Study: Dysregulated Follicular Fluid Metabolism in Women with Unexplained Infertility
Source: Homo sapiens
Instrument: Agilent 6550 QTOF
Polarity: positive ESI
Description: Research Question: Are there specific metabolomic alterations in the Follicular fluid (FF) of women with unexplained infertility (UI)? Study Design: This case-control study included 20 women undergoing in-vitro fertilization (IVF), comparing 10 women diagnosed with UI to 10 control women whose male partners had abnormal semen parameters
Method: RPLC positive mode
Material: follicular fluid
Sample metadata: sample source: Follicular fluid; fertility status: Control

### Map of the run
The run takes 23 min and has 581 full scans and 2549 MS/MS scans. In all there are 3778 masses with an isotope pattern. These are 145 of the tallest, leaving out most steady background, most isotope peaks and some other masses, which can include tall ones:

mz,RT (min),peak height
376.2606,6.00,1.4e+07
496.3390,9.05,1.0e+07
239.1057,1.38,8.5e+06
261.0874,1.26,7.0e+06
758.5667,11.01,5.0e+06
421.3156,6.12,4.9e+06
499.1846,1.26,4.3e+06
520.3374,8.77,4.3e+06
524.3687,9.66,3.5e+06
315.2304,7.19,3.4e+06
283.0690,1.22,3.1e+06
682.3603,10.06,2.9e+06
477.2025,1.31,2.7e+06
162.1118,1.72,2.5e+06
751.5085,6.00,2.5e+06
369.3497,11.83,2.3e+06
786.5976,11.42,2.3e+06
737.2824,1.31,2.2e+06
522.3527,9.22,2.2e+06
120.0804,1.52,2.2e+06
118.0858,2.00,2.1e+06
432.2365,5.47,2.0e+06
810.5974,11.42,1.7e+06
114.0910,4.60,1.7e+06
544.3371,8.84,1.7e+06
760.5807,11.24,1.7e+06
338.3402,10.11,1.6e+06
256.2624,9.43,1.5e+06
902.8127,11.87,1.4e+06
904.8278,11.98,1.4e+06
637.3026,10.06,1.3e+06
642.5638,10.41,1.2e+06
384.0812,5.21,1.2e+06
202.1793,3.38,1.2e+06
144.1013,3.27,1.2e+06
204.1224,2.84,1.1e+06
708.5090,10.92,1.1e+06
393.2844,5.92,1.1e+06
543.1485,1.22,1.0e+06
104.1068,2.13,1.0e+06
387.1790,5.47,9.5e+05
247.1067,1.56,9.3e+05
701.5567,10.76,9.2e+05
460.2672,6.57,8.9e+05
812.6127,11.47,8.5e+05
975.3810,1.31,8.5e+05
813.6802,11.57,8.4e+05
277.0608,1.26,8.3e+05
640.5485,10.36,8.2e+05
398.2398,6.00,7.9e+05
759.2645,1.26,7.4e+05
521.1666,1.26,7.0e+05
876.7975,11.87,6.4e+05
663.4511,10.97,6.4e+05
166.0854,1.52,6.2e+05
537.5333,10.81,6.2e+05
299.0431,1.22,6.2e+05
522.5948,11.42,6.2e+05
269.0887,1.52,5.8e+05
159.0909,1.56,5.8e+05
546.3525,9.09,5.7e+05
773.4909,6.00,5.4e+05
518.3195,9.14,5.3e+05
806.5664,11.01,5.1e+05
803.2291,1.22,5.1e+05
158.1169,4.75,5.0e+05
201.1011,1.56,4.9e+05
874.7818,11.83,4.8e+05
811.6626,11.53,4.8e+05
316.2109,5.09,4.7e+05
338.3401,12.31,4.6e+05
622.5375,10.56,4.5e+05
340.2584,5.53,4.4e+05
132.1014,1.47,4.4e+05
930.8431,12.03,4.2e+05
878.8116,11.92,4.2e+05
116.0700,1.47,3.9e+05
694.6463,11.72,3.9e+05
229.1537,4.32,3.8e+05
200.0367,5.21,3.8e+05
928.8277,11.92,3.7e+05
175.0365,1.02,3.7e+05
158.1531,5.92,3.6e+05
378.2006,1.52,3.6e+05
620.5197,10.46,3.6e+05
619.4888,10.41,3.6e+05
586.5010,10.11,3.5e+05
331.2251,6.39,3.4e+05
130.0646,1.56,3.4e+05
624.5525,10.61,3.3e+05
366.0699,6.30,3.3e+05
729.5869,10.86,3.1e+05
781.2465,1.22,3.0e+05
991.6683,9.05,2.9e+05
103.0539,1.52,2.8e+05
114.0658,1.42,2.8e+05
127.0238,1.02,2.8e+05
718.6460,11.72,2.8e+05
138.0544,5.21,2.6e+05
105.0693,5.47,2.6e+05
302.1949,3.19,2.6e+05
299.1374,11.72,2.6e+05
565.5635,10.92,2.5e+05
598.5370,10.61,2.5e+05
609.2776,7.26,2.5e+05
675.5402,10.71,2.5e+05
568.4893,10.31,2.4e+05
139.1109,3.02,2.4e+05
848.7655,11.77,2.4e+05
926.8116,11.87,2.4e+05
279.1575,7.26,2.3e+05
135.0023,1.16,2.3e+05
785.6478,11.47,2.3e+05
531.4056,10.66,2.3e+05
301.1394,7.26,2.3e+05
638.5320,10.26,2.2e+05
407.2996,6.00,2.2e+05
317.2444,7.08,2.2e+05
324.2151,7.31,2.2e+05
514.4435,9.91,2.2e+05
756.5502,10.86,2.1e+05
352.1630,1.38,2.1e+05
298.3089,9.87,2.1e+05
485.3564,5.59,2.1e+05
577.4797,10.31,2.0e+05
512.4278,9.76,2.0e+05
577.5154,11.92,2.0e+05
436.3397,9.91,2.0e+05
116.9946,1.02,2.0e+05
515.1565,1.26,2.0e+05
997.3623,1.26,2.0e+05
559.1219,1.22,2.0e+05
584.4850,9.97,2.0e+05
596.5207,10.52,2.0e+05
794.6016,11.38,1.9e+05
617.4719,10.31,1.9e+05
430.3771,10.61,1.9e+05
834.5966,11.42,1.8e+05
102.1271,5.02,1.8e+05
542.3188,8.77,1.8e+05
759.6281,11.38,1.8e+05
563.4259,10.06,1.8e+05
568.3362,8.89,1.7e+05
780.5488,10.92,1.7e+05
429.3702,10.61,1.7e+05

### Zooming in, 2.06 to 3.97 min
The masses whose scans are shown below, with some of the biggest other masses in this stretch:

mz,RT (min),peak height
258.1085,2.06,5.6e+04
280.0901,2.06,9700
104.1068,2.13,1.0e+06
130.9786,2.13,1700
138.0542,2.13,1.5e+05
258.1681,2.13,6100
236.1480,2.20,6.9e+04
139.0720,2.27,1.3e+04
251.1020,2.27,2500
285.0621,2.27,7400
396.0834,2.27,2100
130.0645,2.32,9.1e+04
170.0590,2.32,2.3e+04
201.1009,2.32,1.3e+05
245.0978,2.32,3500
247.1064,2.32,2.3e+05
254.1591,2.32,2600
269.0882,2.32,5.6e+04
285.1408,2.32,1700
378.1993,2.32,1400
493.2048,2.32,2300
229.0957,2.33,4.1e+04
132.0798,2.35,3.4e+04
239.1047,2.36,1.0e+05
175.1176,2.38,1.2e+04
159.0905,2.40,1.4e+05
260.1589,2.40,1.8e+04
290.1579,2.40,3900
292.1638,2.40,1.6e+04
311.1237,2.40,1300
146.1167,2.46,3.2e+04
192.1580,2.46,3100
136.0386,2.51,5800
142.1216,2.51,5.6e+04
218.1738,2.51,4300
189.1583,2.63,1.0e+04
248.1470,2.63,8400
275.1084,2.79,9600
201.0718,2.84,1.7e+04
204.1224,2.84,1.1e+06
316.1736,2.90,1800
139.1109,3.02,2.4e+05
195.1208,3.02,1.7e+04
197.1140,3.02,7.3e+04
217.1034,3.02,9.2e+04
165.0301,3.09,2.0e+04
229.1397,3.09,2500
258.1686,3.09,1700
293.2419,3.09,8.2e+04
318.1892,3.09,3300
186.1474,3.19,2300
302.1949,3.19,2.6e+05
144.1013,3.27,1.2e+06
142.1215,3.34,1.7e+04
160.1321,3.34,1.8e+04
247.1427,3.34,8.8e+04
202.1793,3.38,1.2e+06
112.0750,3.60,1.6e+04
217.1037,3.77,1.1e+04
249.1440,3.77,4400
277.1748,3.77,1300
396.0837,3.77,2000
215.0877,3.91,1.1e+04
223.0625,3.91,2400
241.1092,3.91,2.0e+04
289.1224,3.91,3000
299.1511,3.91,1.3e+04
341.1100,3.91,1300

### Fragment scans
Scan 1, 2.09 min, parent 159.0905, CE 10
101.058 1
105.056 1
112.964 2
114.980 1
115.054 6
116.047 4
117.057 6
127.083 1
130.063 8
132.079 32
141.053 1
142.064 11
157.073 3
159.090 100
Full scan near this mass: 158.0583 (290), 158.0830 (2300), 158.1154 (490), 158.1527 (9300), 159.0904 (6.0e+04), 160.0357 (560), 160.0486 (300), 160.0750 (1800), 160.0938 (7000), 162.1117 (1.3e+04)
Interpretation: Ion C10H11N2+, likely [M+H]+ of C10H10N2; structure open.
Peak assignments:
- 115.054 C9H7+
- 117.057 C8H7N+•
- 132.079 C9H10N+
- 142.064 C10H8N+
- 159.090 C10H11N2+ precursor

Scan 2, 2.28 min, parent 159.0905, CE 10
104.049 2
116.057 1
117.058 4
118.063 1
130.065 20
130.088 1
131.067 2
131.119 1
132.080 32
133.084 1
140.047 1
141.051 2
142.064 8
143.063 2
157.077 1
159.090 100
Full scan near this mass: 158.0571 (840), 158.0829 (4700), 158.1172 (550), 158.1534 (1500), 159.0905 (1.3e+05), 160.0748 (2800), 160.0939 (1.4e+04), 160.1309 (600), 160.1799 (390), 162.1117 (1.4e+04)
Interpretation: Composition C10H11N2+; not identified further. Possibly formed in the source.
Peak assignments:
- 104.049 C7H6N+
- 130.065 C9H8N+
- 132.080 C9H10N+
- 142.064 C10H8N+
- 159.090 C10H11N2+ precursor

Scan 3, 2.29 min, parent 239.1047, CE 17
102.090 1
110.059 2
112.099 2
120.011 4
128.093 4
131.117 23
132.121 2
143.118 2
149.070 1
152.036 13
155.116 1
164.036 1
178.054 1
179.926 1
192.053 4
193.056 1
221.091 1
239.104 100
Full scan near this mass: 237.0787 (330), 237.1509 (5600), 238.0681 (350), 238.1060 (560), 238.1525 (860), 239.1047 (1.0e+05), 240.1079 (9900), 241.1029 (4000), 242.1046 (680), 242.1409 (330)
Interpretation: [M+H]+ of C8H18N2O4S; a weak lead is 4-(2-Hydroxyethyl)-1-piperazineethanesulfonic acid, O=S(=O)(O)CCN1CCN(CCO)CC1 or something close to it.
Peak assignments:
- 102.090 C5H12NO+
- 110.059 C6H8NO+
- 120.011 C3H6NO2S+
- 131.117 C6H15N2O+
- 143.118 C7H15N2O+
- 152.036 C4H10NO3S+
- 239.104 C8H19N2O4S+ precursor
Candidates for C8H18N2O4S [M+H]+, with the chance of each:
- 4-(2-Hydroxyethyl)-1-piperazineethanesulfonic acid, O=S(=O)(O)CCN1CCN(CCO)CC1 (39%)
- not listed (61%)

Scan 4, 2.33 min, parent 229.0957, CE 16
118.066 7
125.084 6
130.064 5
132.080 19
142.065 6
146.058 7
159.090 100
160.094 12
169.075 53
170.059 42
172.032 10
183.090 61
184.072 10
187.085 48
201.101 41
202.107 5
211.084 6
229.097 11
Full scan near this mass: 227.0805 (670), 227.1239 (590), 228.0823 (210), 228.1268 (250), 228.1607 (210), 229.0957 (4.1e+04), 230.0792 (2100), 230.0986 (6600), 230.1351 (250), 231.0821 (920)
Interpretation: Composition C13H13N2O2+; not identified further. Likely class: Carboxylic acids and derivatives.
Peak assignments:
- 130.064 C9H8N+
- 132.080 C9H10N+
- 146.058 C9H8NO+
- 159.090 C10H11N2+
- 169.075 C11H9N2+
- 170.059 C11H8NO+
- 183.090 C12H11N2+
- 187.085 C11H11N2O+
- 201.101 C12H13N2O+
- 211.084 C13H11N2O+
- 229.097 C13H13N2O2+ precursor

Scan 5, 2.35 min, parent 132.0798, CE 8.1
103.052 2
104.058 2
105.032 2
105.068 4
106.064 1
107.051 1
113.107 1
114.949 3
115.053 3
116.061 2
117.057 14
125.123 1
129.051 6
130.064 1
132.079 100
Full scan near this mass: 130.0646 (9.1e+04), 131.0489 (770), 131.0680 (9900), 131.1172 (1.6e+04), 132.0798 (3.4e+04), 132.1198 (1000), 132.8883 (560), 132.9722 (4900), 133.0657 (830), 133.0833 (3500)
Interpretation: Composition C9H10N+; not identified further. Possibly formed in the source.
Peak assignments:
- 106.064 C7H8N+
- 115.053 C9H7+
- 116.061 C9H8+•
- 117.057 C8H7N+•
- 132.079 C9H10N+ precursor

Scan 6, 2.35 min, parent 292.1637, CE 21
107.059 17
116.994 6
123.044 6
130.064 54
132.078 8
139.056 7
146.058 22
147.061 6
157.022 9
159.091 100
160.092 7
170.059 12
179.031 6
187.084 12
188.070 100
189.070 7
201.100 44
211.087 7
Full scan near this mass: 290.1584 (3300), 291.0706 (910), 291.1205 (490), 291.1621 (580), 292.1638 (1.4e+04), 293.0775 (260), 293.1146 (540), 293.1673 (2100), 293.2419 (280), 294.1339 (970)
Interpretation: Ion C15H22N3O3+, likely [M+NH4]+ of C15H18N2O3; structure open.
Peak assignments:
- 107.059 C6H7N2+
- 123.044 C7H7O2+
- 130.064 C9H8N+
- 159.091 C10H11N2+
- 188.070 C11H10NO2+
- 201.100 C12H13N2O+
Candidates for C15H18N2O3 [M+NH4]+, with the chance of each:
- ethyl (2S)-2-acetamido-3-(1H-indol-3-yl)propanoate, CCOC(=O)C(Cc1c[nH]c2ccccc12)NC(C)=O (16%)
- 3-(1H-indol-3-yl)-2-(2-methylpropanamido)propanoic acid, CC(C)C(=O)NC(Cc1c[nH]c2ccccc12)C(=O)O (13%)
- C4:0 N-Acyl Tryptophan, CCCC(=O)NC(Cc1c[nH]c2ccccc12)C(=O)O (in silico) (9%)
- not listed (62%)

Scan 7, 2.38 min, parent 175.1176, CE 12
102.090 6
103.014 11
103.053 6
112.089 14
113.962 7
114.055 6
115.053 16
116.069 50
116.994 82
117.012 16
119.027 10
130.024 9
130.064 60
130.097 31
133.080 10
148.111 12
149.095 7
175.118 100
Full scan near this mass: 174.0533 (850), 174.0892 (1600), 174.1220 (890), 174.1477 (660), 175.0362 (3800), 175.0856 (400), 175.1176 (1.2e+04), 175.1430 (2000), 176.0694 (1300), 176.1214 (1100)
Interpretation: Mass differences fit CH3NO to 130.097. Small ions: 116.069 C5H10NO2+, 102.090 C5H12NO+.

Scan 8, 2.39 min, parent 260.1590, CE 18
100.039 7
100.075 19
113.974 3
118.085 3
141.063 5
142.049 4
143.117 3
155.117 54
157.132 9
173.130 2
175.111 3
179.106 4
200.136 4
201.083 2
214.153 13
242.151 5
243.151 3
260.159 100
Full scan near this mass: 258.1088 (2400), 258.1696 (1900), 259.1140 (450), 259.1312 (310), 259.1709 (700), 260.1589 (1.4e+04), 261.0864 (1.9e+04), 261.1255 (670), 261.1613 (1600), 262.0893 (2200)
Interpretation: Composition C11H22N3O4+; not identified further. Likely class: Carboxylic acids and derivatives.
Peak assignments:
- 100.039 C4H6NO2+
- 100.075 C5H10NO+
- 118.085 C5H12NO2+
- 142.049 C6H8NO3+
- 143.117 C7H15N2O+
- 155.117 C8H15N2O+
- 157.132 C8H17N2O+
- 214.153 C10H20N3O2+
- 260.159 C11H22N3O4+ precursor

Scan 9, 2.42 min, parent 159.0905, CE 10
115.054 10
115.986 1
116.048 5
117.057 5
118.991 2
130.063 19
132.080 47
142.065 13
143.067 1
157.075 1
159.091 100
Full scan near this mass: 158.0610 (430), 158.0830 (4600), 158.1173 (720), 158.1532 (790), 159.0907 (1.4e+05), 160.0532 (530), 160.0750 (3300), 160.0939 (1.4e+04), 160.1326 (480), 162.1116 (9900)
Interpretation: Ion C10H11N2+, likely [M+H]+ of C10H10N2; structure open.
Peak assignments:
- 115.054 C9H7+
- 116.048 C8H6N+
- 117.057 C8H7N+•
- 130.063 C9H8N+
- 132.080 C9H10N+
- 142.065 C10H8N+
- 159.091 C10H11N2+ precursor
Candidates for C10H10N2 [M+H]+, with the chance of each:
- 1,2,3,4-tetrahydropyrrolo[2,3-b]indole, c1ccc2c3c([nH]c2c1)NCC3 (11%)
- 3-(aziridin-2-yl)-1H-indole, c1ccc2c(C3CN3)c[nH]c2c1 (10%)
- 2-(1H-indol-3-yl)ethanimine, N=CCc1c[nH]c2ccccc12 (6%)
- not listed (73%)

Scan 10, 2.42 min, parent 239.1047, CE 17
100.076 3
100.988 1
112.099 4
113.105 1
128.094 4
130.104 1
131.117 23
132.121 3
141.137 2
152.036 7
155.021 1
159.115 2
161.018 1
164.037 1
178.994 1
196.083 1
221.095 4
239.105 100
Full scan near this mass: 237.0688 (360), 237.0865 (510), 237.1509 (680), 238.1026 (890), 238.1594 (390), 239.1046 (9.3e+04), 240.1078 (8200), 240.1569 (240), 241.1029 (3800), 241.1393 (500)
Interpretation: Likely 4-(2-Hydroxyethyl)-1-piperazineethanesulfonic acid, O=S(=O)(O)CCN1CCN(CCO)CC1 (C8H18N2O4S, [M+H]+). Likely class: Diazinanes. A better scan would help confirm this.
Peak assignments:
- 100.076 C5H10NO+
- 131.117 C6H15N2O+ (piece *N1CCN(CCO)CC1)
- 141.137 C8H17N2+
- 152.036 C4H10NO3S+
- 239.105 C8H19N2O4S+ precursor
Candidates for C8H18N2O4S [M+H]+, with the chance of each:
- 4-(2-Hydroxyethyl)-1-piperazineethanesulfonic acid, O=S(=O)(O)CCN1CCN(CCO)CC1 (79%)
- not listed (21%)

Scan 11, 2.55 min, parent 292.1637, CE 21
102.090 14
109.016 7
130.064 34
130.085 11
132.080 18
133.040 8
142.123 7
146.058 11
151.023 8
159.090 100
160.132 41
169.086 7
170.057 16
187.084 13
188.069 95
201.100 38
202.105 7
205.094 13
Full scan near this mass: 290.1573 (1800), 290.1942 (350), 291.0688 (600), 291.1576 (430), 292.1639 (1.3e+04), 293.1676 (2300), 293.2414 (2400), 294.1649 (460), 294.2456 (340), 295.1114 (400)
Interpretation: Ion C15H22N3O3+, likely [M+NH4]+ of C15H18N2O3; structure open.
Peak assignments:
- 102.090 C5H12NO+
- 130.064 C9H8N+
- 130.085 C6H12NO2+
- 132.080 C9H10N+
- 146.058 C9H8NO+
- 159.090 C10H11N2+
- 160.132 C8H18NO2+
- 188.069 C11H10NO2+
- 201.100 C12H13N2O+
Candidates for C15H18N2O3 [M+NH4]+, with the chance of each:
- 3-(1H-indol-3-yl)-2-(2-methylpropanamido)propanoic acid, CC(C)C(=O)NC(Cc1c[nH]c2ccccc12)C(=O)O (13%)
- ethyl (2S)-2-acetamido-3-(1H-indol-3-yl)propanoate, CCOC(=O)C(Cc1c[nH]c2ccccc12)NC(C)=O (7%)
- C4:0 N-Acyl Tryptophan, CCCC(=O)NC(Cc1c[nH]c2ccccc12)C(=O)O (in silico) (6%)
- not listed (74%)

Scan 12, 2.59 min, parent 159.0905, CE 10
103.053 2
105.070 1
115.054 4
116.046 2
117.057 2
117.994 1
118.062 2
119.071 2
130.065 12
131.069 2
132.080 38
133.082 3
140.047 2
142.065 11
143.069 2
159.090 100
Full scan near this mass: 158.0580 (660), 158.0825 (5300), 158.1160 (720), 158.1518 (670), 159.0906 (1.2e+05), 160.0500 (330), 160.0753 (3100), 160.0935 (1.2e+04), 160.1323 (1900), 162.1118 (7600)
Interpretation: Composition C10H11N2+; not identified further. A better scan would help confirm this.
Peak assignments:
- 103.053 C8H7+
- 115.054 C9H7+
- 130.065 C9H8N+
- 132.080 C9H10N+
- 159.090 C10H11N2+ precursor
Candidates, with the chance of each:
- 1,2,3,4-tetrahydropyrrolo[2,3-b]indole, c1ccc2c3c([nH]c2c1)NCC3 as [M+H]+ (17%)
- 2-amino-1-(1H-indol-3-yl)ethanol, NCC(O)c1c[nH]c2ccccc12 as [M+H-H2O]+ (3%)
- not listed (80%)

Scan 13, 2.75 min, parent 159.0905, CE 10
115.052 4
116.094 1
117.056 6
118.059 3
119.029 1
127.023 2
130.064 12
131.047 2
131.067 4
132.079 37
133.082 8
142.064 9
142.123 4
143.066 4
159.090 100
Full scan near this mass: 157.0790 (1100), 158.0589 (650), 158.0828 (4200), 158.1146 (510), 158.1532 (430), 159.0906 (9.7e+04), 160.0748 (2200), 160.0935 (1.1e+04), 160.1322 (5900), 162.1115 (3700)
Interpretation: Ion C10H11N2+, likely [M+H]+ of C10H10N2; structure open. A better scan would help confirm this.
Peak assignments:
- 117.056 C8H7N+•
- 130.064 C9H8N+
- 132.079 C9H10N+
- 142.064 C10H8N+
- 159.090 C10H11N2+ precursor
Candidates for C10H10N2 [M+H]+, with the chance of each:
- 1,2,3,4-tetrahydropyrrolo[2,3-b]indole, c1ccc2c3c([nH]c2c1)NCC3 (34%)
- 3-(aziridin-2-yl)-1H-indole, c1ccc2c(C3CN3)c[nH]c2c1 (5%)
- 2-(1H-indol-3-yl)ethanimine, N=CCc1c[nH]c2ccccc12 (3%)
- not listed (58%)

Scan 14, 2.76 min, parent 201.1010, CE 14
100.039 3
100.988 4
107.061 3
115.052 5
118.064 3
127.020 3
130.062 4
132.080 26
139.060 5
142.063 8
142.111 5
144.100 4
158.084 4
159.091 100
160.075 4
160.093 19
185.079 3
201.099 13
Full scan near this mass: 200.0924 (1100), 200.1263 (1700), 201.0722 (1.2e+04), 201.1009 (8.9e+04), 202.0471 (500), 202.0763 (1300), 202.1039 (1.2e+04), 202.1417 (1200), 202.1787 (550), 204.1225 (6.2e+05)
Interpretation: Best ion formula, uncertain: C12H13N2O+. The call may need more than this one scan.
Peak assignments:
- 132.080 C9H10N+
- 142.063 C10H8N+
- 159.091 C10H11N2+
- 201.099 C12H13N2O+ precursor

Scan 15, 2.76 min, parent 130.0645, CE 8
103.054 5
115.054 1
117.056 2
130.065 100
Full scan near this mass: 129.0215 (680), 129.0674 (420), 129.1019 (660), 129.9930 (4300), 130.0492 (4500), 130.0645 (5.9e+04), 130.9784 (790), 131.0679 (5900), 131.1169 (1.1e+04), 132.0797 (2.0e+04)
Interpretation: This mass peaks at the same time as that of scan 2, which has this ion among its fragments, so it may be a piece broken off in the ion source. Going by this scan only: Ion C9H8N+, likely [M+H]+ of C9H7N; structure open.
Peak assignments:
- 103.054 C8H7+
- 117.056 C8H7N+•
- 130.065 C9H8N+ precursor
Candidates for C9H7N [M+H]+, with the chance of each:
- Isoquinoline, c1ccc2cnccc2c1 (36%)
- not listed (64%)

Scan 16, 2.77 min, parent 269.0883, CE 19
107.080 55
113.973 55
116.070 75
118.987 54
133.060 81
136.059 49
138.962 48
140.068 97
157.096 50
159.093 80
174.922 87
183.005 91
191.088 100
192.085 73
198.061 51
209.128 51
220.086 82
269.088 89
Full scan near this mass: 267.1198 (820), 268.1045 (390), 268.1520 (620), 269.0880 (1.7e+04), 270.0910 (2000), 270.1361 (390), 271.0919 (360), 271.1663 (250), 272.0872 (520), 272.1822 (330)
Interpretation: Composition C13H14N2NaO3+; not identified further. Another ion of the same compound would help confirm this.

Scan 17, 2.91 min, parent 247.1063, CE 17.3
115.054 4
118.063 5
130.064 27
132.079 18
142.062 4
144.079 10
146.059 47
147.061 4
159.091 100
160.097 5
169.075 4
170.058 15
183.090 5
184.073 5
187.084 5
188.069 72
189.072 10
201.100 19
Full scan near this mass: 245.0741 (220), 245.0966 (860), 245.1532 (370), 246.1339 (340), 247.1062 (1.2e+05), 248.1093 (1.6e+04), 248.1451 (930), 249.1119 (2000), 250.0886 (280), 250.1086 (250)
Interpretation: Comes out with scan 16, and together they fit one molecule, C13H14N2O3, as [M+Na]+ there and [M+H]+ here. C13H14N2O3, seen as [M+H]+. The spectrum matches N-Acetyltryptophan, CC(=O)NC(Cc1c[nH]c2ccccc12)C(=O)O (MSI level 2).
Peak assignments:
- 115.054 C9H7+
- 130.064 C9H8N+ indolylmethyl (quinolinium)
- 132.079 C9H10N+ (piece *Cc1c[nH]c2ccccc12)
- 144.079 C10H10N+
- 146.059 C9H8NO+
- 159.091 C10H11N2+ tryptophan immonium
- 169.075 C11H9N2+
- 170.058 C11H8NO+
- 183.090 C12H11N2+
- 188.069 C11H10NO2+ (piece *C(Cc1c[nH]c2ccccc12)C(=O)O)
- 201.100 C12H13N2O+

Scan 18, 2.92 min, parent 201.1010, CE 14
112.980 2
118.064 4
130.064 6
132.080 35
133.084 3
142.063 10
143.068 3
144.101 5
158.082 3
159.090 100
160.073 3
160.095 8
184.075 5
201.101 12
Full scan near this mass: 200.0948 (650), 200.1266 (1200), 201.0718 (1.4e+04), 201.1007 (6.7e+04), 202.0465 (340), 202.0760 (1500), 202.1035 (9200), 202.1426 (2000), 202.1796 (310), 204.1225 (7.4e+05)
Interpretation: Composition C12H13N2O+; not identified further. Possibly formed in the source.
Peak assignments:
- 130.064 C9H8N+
- 132.080 C9H10N+
- 142.063 C10H8N+
- 159.090 C10H11N2+
- 184.075 C12H10NO+
- 201.101 C12H13N2O+ precursor

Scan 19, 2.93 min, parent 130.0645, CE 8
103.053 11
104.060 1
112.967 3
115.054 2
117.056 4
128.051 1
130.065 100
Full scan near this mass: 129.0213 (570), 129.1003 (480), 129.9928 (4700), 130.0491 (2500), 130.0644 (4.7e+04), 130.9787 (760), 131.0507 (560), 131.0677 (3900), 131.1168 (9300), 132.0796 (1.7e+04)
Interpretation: Elutes with scan 17, whose fragments include this mass, so it may be a piece formed before the scan. Going by this scan only: Ion C9H8N+, likely [M+H]+ of C9H7N; structure open.
Peak assignments:
- 103.053 C8H7+
- 117.056 C8H7N+•
- 130.065 C9H8N+ precursor
Candidates for C9H7N [M+H]+, with the chance of each:
- Isoquinoline, c1ccc2cnccc2c1 (26%)
- 3-Methyleneindolenine, C=C1C=Nc2ccccc21 (3%)
- not listed (71%)

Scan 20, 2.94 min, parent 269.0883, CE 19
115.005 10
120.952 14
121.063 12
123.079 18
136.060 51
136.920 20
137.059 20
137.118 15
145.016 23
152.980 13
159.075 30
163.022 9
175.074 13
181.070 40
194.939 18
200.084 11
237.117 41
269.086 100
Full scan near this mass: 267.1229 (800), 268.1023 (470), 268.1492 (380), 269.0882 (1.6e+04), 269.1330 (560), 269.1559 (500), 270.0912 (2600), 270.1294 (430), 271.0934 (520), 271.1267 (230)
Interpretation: Comes out with scan 17, and together they fit one molecule, C13H14N2O3, as [M+H]+ there and [M+Na]+ here. Going by this scan only: Small ions: 159.075 C6H11N2O3+, 137.059 C8H9O2+, 136.060 C5H6N5+. Possible markers: 136.060 (protonated adenine).

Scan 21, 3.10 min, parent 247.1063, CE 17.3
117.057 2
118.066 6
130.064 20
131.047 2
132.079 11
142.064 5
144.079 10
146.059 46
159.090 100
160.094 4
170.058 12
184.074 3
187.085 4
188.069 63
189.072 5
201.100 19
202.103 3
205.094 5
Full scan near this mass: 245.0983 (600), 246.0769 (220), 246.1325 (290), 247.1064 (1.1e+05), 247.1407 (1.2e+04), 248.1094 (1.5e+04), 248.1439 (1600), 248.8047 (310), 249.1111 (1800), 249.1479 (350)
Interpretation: This mass peaks at the same time as that of scan 16, and the two masses fit one molecule, C13H14N2O3, as [M+Na]+ there and [M+H]+ here. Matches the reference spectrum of N-Acetyltryptophan. Formula C13H14N2O3, ion [M+H]+, structure CC(=O)NC(Cc1c[nH]c2ccccc12)C(=O)O.
Peak assignments:
- 130.064 C9H8N+ indolylmethyl (quinolinium)
- 132.079 C9H10N+ (piece *Cc1c[nH]c2ccccc12)
- 142.064 C10H8N+
- 144.079 C10H10N+
- 146.059 C9H8NO+
- 159.090 C10H11N2+ tryptophan immonium
- 170.058 C11H8NO+
- 187.085 C11H11N2O+
- 188.069 C11H10NO2+ (piece *C(Cc1c[nH]c2ccccc12)C(=O)O)
- 201.100 C12H13N2O+

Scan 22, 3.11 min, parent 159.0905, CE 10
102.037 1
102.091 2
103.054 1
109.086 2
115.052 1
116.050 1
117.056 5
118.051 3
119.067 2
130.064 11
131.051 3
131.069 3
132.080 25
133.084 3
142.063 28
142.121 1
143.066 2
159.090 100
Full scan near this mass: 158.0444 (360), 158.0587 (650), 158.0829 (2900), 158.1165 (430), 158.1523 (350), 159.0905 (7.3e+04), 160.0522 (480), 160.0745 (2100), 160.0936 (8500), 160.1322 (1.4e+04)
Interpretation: Comes out with scan 17, which has this ion among its fragments, so it may be a piece broken off in the ion source. Without that clue: Ion C10H11N2+, likely [M+H]+ of C10H10N2; structure open. A better scan would help confirm this.
Peak assignments:
- 117.056 C8H7N+•
- 118.051 C7H6N2+•
- 130.064 C9H8N+
- 132.080 C9H10N+
- 142.063 C10H8N+
- 159.090 C10H11N2+ precursor
Candidates for C10H10N2 [M+H]+, with the chance of each:
- 1,2,3,4-tetrahydropyrrolo[2,3-b]indole, c1ccc2c3c([nH]c2c1)NCC3 (13%)
- not listed (87%)

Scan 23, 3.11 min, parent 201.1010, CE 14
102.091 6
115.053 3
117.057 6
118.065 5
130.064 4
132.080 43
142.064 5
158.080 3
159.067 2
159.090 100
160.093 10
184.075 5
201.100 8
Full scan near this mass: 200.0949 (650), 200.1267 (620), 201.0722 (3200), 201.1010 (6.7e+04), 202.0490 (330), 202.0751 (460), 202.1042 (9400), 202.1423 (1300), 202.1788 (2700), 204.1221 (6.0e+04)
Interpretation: Elutes with scan 21, which has this ion among its fragments, so it may be a piece broken off in the ion source. Without that clue: Composition C12H13N2O+; not identified further.
Peak assignments:
- 118.065 C8H8N+
- 130.064 C9H8N+
- 132.080 C9H10N+
- 142.064 C10H8N+
- 159.090 C10H11N2+
- 201.100 C12H13N2O+ precursor

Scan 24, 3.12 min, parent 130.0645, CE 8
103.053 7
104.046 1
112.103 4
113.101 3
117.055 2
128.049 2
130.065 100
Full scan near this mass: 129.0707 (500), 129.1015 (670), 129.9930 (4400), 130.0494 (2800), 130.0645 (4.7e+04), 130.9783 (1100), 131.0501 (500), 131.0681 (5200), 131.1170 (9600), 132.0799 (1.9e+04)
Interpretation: This mass peaks at the same time as that of scan 17, which has this ion among its fragments, so it may be a piece broken off in the ion source. Going by this scan only: Composition C9H8N+; not identified further. A better scan would help confirm this.

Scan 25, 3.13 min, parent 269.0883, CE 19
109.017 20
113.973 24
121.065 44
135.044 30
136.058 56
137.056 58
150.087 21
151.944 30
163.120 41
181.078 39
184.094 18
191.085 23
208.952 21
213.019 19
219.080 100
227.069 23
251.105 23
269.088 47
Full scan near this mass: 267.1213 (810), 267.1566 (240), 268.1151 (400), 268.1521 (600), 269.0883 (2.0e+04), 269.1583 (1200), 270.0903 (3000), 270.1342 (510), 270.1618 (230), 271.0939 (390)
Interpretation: This mass peaks at the same time as that of scan 17, and the two masses fit one molecule, C13H14N2O3, as [M+H]+ there and [M+Na]+ here. So this ion is probably C13H14N2NaO3+.

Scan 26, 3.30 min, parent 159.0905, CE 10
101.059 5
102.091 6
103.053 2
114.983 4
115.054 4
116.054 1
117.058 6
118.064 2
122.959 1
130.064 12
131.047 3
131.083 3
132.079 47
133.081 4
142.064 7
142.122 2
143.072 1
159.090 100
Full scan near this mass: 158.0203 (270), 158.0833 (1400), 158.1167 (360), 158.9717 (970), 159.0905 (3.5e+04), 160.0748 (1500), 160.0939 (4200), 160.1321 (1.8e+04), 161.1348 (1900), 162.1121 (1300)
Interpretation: This mass peaks at the same time as that of scan 17, whose fragments include this mass, so it may be a piece broken off in the ion source. Without that clue: Best ion formula, uncertain: C10H11N2+. The call may need more than this one scan.
Peak assignments:
- 103.053 C8H7+
- 130.064 C9H8N+
- 132.079 C9H10N+
- 142.064 C10H8N+
- 159.090 C10H11N2+ precursor
Candidates for C10H10N2 [M+H]+, with the chance of each:
- 1,2,3,4-tetrahydropyrrolo[2,3-b]indole, c1ccc2c3c([nH]c2c1)NCC3 (14%)
- not listed (86%)

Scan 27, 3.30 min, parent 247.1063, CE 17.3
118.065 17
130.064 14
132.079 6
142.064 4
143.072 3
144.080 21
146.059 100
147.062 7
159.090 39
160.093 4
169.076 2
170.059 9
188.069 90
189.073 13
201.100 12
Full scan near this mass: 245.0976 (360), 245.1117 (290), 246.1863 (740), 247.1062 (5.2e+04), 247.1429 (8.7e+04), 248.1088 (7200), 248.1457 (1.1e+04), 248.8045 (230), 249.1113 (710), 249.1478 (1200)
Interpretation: This mass peaks at the same time as that of scan 16, and together they fit one molecule, C13H14N2O3, as [M+Na]+ there and [M+H]+ here. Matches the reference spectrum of N-Acetyltryptophan. Formula C13H14N2O3, ion [M+H]+, structure CC(=O)NC(Cc1c[nH]c2ccccc12)C(=O)O.
Peak assignments:
- 118.065 C8H8N+ (piece *c1c[nH]c2ccccc12)
- 130.064 C9H8N+ indolylmethyl (quinolinium)
- 132.079 C9H10N+ (piece *Cc1c[nH]c2ccccc12)
- 142.064 C10H8N+
- 144.080 C10H10N+
- 146.059 C9H8NO+
- 159.090 C10H11N2+ tryptophan immonium
- 169.076 C11H9N2+
- 170.059 C11H8NO+
- 188.069 C11H10NO2+ (piece *C(Cc1c[nH]c2ccccc12)C(=O)O)
- 201.100 C12H13N2O+

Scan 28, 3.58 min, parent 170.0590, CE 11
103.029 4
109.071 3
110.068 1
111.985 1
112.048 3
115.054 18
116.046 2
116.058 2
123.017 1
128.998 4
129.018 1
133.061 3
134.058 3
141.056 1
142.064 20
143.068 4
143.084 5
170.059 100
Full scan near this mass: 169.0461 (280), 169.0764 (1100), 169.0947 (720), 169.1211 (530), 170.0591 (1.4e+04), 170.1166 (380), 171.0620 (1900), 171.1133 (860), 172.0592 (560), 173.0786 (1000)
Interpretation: This mass peaks at the same time as that of scan 17, which has this ion among its fragments, so it may be a piece formed before the scan. Going by this scan only: Composition C11H8NO+; not identified further. Possibly formed in the source.
Peak assignments:
- 115.054 C9H7+
- 142.064 C10H8N+
- 170.059 C11H8NO+ precursor

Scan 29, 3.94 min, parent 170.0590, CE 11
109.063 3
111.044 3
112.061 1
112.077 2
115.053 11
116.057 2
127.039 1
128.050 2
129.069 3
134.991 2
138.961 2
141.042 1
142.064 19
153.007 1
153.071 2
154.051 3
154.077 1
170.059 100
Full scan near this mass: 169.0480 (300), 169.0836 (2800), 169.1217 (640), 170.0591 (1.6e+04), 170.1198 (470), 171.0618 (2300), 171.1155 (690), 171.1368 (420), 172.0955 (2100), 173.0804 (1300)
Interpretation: This mass peaks at the same time as that of scan 17, which has this ion among its fragments, so it may be a piece formed before the scan. Going by this scan only: Composition C11H8NO+; not identified further. Possibly formed in the source.
Peak assignments:
- 115.053 C9H7+
- 142.064 C10H8N+
- 170.059 C11H8NO+ precursor

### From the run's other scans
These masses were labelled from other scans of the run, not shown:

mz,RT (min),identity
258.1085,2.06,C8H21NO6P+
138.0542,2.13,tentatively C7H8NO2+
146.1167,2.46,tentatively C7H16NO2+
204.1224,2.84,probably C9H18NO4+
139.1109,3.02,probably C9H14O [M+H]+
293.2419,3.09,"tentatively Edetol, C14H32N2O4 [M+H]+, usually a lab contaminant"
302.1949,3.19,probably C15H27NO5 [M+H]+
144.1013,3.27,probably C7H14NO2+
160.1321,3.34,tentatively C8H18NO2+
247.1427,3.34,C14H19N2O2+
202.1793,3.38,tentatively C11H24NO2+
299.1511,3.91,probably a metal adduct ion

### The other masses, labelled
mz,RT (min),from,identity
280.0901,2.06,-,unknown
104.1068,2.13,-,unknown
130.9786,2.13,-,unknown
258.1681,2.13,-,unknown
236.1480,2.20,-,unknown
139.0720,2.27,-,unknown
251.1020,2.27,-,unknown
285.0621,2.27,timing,probably [M+K]+ of the molecule that gives 247.1064 (putatively N-Acetyltryptophan)
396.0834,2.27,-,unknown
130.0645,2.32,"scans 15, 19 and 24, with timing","C9H8N+, probably an in-source fragment of the molecule that gives 247.1064 (putatively N-Acetyltryptophan)"
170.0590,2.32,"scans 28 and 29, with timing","C11H8NO+, probably an in-source fragment of the molecule that gives 247.1064 (putatively N-Acetyltryptophan)"
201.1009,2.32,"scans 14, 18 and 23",tentatively C12H13N2O+
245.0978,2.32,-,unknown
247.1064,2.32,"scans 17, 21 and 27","putatively N-Acetyltryptophan, C13H14N2O3 [M+H]+"
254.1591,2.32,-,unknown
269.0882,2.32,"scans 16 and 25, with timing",probably [M+Na]+ of the molecule that gives 247.1064 (putatively N-Acetyltryptophan)
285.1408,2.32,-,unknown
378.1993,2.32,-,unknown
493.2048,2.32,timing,probably [2M+H]+ of the molecule that gives 247.1064 (putatively N-Acetyltryptophan)
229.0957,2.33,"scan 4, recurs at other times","C13H13N2O2+ (perhaps background, or a peak's tail)"
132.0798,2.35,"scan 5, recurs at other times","C9H10N+ (perhaps background, or a peak's tail)"
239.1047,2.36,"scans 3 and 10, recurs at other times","likely 4-(2-Hydroxyethyl)-1-piperazineethanesulfonic acid, C8H18N2O4S [M+H]+, usually a lab contaminant (perhaps background, or a peak's tail)"
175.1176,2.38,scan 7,unknown
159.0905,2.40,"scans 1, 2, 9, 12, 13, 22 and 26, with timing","C10H11N2+, probably an in-source fragment of the molecule that gives 247.1064 (putatively N-Acetyltryptophan)"
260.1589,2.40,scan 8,C11H22N3O4+
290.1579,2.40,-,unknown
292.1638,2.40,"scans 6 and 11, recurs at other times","probably C15H18N2O3 [M+NH4]+ (perhaps background, or a peak's tail)"
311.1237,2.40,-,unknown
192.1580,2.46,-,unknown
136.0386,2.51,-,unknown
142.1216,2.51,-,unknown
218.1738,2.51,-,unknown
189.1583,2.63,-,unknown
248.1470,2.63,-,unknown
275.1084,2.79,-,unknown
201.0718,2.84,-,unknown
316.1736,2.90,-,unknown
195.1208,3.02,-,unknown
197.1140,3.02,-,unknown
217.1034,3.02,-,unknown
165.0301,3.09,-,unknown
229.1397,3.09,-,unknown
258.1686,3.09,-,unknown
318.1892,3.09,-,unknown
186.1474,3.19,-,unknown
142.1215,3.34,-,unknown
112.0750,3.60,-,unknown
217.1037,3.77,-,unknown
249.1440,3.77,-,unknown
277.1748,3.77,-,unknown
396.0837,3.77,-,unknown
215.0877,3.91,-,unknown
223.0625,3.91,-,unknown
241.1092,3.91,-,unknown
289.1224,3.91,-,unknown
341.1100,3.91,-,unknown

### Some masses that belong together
- At 2.32 min, 7 masses probably come from one molecule, putatively N-Acetyltryptophan (C13H14N2O3): 247.1064 [M+H]+, 269.0882 [M+Na]+, 285.0621 [M+K]+, 493.2048 [2M+H]+, 130.0645 fragment, 159.0905 fragment and 170.0590 fragment.